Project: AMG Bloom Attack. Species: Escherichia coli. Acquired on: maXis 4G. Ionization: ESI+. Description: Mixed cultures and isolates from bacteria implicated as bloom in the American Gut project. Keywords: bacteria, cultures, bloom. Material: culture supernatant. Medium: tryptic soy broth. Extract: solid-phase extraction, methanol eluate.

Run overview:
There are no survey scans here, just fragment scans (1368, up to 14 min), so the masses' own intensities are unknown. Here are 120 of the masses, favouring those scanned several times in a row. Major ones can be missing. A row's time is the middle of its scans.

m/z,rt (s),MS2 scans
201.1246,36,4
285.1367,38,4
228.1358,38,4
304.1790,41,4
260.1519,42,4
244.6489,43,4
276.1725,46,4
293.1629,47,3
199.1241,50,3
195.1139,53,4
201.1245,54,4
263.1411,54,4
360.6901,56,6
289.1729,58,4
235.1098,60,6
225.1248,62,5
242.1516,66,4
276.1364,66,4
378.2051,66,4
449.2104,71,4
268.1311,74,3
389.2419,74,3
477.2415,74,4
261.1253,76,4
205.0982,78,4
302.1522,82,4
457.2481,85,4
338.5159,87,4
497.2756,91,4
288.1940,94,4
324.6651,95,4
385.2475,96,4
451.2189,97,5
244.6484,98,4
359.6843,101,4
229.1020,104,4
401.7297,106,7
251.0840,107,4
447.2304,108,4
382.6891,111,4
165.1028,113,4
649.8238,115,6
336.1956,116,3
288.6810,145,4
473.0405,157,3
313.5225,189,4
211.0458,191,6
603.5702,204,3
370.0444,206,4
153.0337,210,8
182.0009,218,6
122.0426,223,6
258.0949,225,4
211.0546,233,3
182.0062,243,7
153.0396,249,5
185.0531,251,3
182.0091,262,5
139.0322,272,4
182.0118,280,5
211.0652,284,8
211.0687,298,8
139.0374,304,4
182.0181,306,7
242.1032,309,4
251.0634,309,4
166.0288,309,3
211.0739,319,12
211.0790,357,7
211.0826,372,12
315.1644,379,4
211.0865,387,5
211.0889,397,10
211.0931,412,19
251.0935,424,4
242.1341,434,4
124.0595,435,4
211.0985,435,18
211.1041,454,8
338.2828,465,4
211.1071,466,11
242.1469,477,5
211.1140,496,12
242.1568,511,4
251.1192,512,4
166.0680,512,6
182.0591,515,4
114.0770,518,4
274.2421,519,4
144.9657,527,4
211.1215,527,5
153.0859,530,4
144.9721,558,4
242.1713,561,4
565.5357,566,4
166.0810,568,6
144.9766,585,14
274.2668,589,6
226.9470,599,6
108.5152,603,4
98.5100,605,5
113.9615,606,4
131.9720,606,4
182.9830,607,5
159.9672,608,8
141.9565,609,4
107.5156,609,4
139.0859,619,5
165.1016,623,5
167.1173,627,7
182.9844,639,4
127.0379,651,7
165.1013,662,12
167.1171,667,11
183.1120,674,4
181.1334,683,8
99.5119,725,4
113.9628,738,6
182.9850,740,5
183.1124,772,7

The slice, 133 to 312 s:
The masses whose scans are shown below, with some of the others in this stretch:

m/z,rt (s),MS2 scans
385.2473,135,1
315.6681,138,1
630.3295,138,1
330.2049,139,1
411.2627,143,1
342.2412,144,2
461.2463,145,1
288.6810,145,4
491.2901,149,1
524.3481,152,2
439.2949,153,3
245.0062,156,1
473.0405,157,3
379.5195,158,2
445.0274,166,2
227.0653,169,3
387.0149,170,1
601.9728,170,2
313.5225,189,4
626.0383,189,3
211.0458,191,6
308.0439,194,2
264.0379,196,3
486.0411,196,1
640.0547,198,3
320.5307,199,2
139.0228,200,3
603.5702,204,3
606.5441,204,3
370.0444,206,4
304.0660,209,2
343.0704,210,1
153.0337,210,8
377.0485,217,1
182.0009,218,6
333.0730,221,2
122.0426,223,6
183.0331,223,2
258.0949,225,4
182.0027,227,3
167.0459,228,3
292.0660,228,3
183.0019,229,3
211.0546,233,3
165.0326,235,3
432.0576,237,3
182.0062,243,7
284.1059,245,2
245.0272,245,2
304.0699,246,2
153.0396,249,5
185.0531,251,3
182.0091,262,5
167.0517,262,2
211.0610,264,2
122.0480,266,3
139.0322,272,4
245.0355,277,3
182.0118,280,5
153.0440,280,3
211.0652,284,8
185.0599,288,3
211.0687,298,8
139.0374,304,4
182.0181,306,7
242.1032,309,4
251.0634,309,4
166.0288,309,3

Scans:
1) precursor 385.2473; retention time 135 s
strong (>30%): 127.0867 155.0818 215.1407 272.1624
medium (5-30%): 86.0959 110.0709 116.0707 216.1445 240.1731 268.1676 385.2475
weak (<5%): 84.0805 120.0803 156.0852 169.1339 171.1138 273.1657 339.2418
C18H33N4O5+; most likely C18H32N4O5 as [M+H]+. No structure assigned. Confidence 0.99. Class: Polypeptides.

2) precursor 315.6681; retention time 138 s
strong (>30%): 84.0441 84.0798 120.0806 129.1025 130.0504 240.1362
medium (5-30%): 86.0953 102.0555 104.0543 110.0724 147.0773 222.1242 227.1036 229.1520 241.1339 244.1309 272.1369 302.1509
Fragments with one fitting formula: 102.0555 C4H8NO2+, 86.0953 C5H12N+, 84.0798 C5H10N+. Often a marker: 86.0953 (leucine or isoleucine immonium), 84.0798 (lysine or pipecolate immonium); isomers are possible. Formula: undetermined. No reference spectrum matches.

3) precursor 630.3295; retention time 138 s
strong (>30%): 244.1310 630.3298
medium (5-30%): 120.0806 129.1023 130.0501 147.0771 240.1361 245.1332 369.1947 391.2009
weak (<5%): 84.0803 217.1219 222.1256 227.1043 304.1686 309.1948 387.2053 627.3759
C30H44N7O8+; most likely C30H43N7O8 as [M+H]+. No structure assigned. Confidence 0.95. Class: Polypeptides.
Candidates for C30H43N7O8 [M+H]+, with the chance of each: NCCCCC(NC(=O)C1CCC(=O)N1)C(=O)NC(Cc1ccccc1)C(=O)N1CCCC1C(=O)NC(CCC(N)=O)C(=O)O (in silico): 23%; not listed: 77%

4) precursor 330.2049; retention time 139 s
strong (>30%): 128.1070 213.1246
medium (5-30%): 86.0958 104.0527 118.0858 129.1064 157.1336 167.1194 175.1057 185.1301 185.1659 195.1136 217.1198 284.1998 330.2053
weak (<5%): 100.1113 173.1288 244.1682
Ion formula probably C15H28N3O5+. Confidence 0.62.

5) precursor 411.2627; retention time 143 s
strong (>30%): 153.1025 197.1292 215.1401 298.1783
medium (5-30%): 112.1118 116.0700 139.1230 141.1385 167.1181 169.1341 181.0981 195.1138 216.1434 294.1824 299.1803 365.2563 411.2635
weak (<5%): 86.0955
C20H35N4O5+; most likely C20H34N4O5 as [M+H]+. No structure assigned. Confidence 0.93.

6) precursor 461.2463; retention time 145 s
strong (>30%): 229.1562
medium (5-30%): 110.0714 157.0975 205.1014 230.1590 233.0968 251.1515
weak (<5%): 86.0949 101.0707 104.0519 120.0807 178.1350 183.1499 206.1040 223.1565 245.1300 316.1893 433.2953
Composition C20H37N4O6S+; not identified further. Confidence 1.00. Class: Carboxylic acids and derivatives.

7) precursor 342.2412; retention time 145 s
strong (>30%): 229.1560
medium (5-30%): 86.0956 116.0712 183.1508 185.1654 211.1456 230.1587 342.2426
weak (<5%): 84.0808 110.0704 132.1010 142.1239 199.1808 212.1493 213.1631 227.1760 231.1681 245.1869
Level 3: C17H31N3O4 | [M+H]+ | diprotin A or isomer | CCC(C)C(N)C(=O)N1CCCC1C(=O)NC(C(=O)O)C(C)CC. (Organic acids and derivatives / Carboxylic acids and derivatives)

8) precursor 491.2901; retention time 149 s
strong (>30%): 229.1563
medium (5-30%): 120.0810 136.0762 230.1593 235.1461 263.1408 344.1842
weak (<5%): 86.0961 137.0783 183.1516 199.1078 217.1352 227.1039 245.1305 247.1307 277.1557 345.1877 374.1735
C25H39N4O6+; most likely C25H38N4O6 as [M+H]+. No structure assigned. Confidence 0.96. Class: Carboxylic acids and derivatives.
Candidates for C25H38N4O6 [M+H]+, with the chance of each: tyrosyl-l-valyl-l-prolyl-l-leucine, CC(C)CC(NC(=O)C1CCCN1C(=O)C(NC(=O)C(N)Cc1ccc(O)cc1)C(C)C)C(=O)O: 46%; CCC(C)C(NC(=O)C1CCCN1C(=O)C(NC(=O)C(N)Cc1ccc(O)cc1)C(C)C)C(=O)O (in silico): 9%; not listed: 45%

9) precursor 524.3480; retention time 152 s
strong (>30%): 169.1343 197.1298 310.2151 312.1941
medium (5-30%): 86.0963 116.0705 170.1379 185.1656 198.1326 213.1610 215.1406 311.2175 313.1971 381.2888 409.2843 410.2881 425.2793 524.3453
C26H46N5O6+; most likely C26H45N5O6 as [M+H]+. No structure assigned. Confidence 0.98. Class: Polypeptides.
Candidates for C26H45N5O6 [M+H]+, with the chance of each: CC(C)CC(NC(=O)C(N)C(C)C)C(=O)N1CCCC1C(=O)NC(C(=O)N1CCCC1C(=O)O)C(C)C: 45%; CCC(C)C(NC(=O)C(N)C(C)C)C(=O)N1CCCC1C(=O)NC(C(=O)N1CCCC1C(=O)O)C(C)C (in silico): 5%; not listed: 50%

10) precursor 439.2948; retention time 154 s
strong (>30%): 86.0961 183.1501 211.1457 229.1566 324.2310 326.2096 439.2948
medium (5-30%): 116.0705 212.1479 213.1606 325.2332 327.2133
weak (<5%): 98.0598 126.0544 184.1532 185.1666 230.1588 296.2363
C22H39N4O5+; most likely C22H38N4O5 as [M+H]+. No structure assigned. Confidence 0.98. Class: Polypeptides.
Candidates for C22H38N4O5 [M+H]+, with the chance of each: CC(C)CC(N)C(=O)N1CCCC1C(=O)NC(CC(C)C)C(=O)N1CCCC1C(=O)O (in silico): 7%; CCC(C)C(N)C(=O)N1CCCC1C(=O)NC(CC(C)C)C(=O)N1CCCC1C(=O)O (in silico): 4%; CCC(C)C(NC(=O)C1CCCN1C(=O)C(N)CC(C)C)C(=O)N1CCCC1C(=O)O (in silico): 3%; not listed: 86%

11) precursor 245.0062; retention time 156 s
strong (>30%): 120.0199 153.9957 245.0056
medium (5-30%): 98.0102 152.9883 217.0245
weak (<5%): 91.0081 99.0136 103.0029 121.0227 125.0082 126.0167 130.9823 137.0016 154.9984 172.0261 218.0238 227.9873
Candidate ion formulas, none certain: C8H9N2O3S2+, score 0.09. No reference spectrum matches.

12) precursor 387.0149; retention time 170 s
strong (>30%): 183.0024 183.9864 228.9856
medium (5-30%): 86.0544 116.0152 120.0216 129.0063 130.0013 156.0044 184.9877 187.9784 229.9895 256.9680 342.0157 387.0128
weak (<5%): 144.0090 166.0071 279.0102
Candidate ion formulas, none certain: C13H11N2O10S+, score 0.09. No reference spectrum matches.

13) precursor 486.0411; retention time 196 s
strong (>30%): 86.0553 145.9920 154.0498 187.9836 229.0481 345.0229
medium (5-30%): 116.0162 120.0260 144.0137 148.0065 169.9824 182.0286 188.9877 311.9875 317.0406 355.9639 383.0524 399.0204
Losses from the precursor: C2H8NO4P to 345.0229. Formula: undetermined. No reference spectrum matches.

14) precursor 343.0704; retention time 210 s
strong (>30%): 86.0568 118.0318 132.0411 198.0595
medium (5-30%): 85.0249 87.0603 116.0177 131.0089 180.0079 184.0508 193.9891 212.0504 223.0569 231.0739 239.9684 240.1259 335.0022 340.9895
Formula: undetermined. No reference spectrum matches.

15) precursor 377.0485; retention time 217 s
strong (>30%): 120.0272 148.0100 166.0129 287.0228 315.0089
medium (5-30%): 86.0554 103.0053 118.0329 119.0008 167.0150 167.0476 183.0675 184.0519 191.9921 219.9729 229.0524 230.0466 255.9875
Candidate ion formulas, none certain: C13H17N2O7S2+, score 0.11. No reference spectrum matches.

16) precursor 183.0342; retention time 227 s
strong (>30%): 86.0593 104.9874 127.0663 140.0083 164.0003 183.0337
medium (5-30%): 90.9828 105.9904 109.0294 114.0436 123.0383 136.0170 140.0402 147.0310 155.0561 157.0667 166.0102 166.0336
Losses from the precursor: C6H6 to 104.9874. Formula: undetermined. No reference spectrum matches.

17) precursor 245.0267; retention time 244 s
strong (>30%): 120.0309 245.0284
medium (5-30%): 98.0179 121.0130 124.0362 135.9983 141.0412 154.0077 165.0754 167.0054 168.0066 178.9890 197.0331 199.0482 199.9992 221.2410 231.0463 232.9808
Candidate ion formulas, none certain: C8H10ClN4OS+, score 0.09. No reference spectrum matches.

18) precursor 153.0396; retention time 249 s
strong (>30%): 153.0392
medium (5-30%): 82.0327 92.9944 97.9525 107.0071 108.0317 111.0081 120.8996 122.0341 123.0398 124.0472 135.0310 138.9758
Ion formula probably C5H5N4O2+. A better scan would help confirm this.

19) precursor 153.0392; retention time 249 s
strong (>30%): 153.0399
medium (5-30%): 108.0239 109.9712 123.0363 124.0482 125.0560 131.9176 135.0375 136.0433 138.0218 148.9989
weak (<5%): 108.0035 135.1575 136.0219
Ion formula probably C5H5N4O2+. A better scan would help confirm this.

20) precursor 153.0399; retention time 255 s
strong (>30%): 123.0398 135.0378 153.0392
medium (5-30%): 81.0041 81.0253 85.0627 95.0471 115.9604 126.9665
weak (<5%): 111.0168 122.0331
Ion formula probably C5H5N4O2+. A better scan would help confirm this. Some main peaks are unassigned, so the spectrum may be mixed.

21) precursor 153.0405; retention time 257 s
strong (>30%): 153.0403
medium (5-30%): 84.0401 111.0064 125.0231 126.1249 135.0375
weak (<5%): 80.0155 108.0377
Ion formula probably C5H5N4O2+. A better scan would help confirm this.

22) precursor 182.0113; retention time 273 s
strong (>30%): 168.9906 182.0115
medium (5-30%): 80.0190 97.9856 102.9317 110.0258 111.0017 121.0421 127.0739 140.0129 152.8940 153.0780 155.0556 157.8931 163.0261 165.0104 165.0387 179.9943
Formula: undetermined. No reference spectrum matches.

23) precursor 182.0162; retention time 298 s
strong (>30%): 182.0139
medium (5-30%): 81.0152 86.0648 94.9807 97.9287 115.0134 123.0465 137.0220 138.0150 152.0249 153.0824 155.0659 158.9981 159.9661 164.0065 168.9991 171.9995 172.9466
Losses from the precursor: H2O to 164.0065. Formula: undetermined. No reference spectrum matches.

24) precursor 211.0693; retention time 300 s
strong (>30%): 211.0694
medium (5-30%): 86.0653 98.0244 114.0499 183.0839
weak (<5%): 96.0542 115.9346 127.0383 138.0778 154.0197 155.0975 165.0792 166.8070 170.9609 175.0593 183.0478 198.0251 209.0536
Fragments with one fitting formula: 98.0244 C4H4NO2+. Formula: undetermined. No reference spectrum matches.

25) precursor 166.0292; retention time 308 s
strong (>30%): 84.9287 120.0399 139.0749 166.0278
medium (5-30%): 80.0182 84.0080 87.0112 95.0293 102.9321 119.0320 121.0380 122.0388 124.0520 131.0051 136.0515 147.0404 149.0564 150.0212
Losses from the precursor: CO2 to 122.0388. Formula: undetermined. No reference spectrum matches.

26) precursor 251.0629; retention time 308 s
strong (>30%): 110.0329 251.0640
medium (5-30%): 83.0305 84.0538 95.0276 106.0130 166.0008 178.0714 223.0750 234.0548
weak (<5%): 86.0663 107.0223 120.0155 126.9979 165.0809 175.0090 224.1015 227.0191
Fragments with one fitting formula: 110.0329 C4H4N3O+, 84.0538 C3H6N3+. Formula: undetermined. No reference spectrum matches.

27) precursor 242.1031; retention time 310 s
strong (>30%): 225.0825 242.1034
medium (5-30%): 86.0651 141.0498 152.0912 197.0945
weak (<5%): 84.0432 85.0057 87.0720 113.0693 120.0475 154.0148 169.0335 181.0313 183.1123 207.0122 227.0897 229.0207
Ion formula probably C12H12N5O+.

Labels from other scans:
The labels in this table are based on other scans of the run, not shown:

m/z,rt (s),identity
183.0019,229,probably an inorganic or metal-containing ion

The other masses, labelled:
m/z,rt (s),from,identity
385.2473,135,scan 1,probably C18H32N4O5 [M+H]+
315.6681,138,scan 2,unassigned
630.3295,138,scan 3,probably C30H43N7O8 [M+H]+
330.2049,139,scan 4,tentatively C15H28N3O5+
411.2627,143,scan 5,probably C20H34N4O5 [M+H]+
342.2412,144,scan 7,"tentatively diprotin A or an isomer, C17H31N3O4 [M+H]+"
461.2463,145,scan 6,C20H37N4O6S+
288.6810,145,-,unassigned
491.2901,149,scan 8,probably C25H38N4O6 [M+H]+
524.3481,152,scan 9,probably C26H45N5O6 [M+H]+
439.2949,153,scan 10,probably C22H38N4O5 [M+H]+
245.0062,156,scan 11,unassigned
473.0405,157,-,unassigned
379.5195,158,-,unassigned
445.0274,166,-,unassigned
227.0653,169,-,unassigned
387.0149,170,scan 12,unassigned
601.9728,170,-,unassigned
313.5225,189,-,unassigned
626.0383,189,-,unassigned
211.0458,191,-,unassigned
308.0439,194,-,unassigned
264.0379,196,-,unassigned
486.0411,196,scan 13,unassigned
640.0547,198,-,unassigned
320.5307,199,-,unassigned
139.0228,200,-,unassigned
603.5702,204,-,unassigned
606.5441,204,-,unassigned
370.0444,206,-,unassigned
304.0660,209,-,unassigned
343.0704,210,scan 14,unassigned
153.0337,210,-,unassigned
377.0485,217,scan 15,unassigned
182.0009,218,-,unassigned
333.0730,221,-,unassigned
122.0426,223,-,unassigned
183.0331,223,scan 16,unassigned
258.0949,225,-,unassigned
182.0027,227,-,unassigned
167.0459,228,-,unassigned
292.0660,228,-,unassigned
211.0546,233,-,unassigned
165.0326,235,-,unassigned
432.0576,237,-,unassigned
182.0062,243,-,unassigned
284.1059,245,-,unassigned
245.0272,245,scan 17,unassigned
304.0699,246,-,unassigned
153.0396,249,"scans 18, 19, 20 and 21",tentatively C5H5N4O2+
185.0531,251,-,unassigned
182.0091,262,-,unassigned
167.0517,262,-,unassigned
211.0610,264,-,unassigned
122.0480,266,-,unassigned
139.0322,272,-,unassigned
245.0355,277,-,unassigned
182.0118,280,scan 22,unassigned
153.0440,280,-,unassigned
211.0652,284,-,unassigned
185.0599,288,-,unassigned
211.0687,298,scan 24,unassigned
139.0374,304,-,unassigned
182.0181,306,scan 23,unassigned
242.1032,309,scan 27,tentatively C12H12N5O+
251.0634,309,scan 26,unassigned
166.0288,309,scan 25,unassigned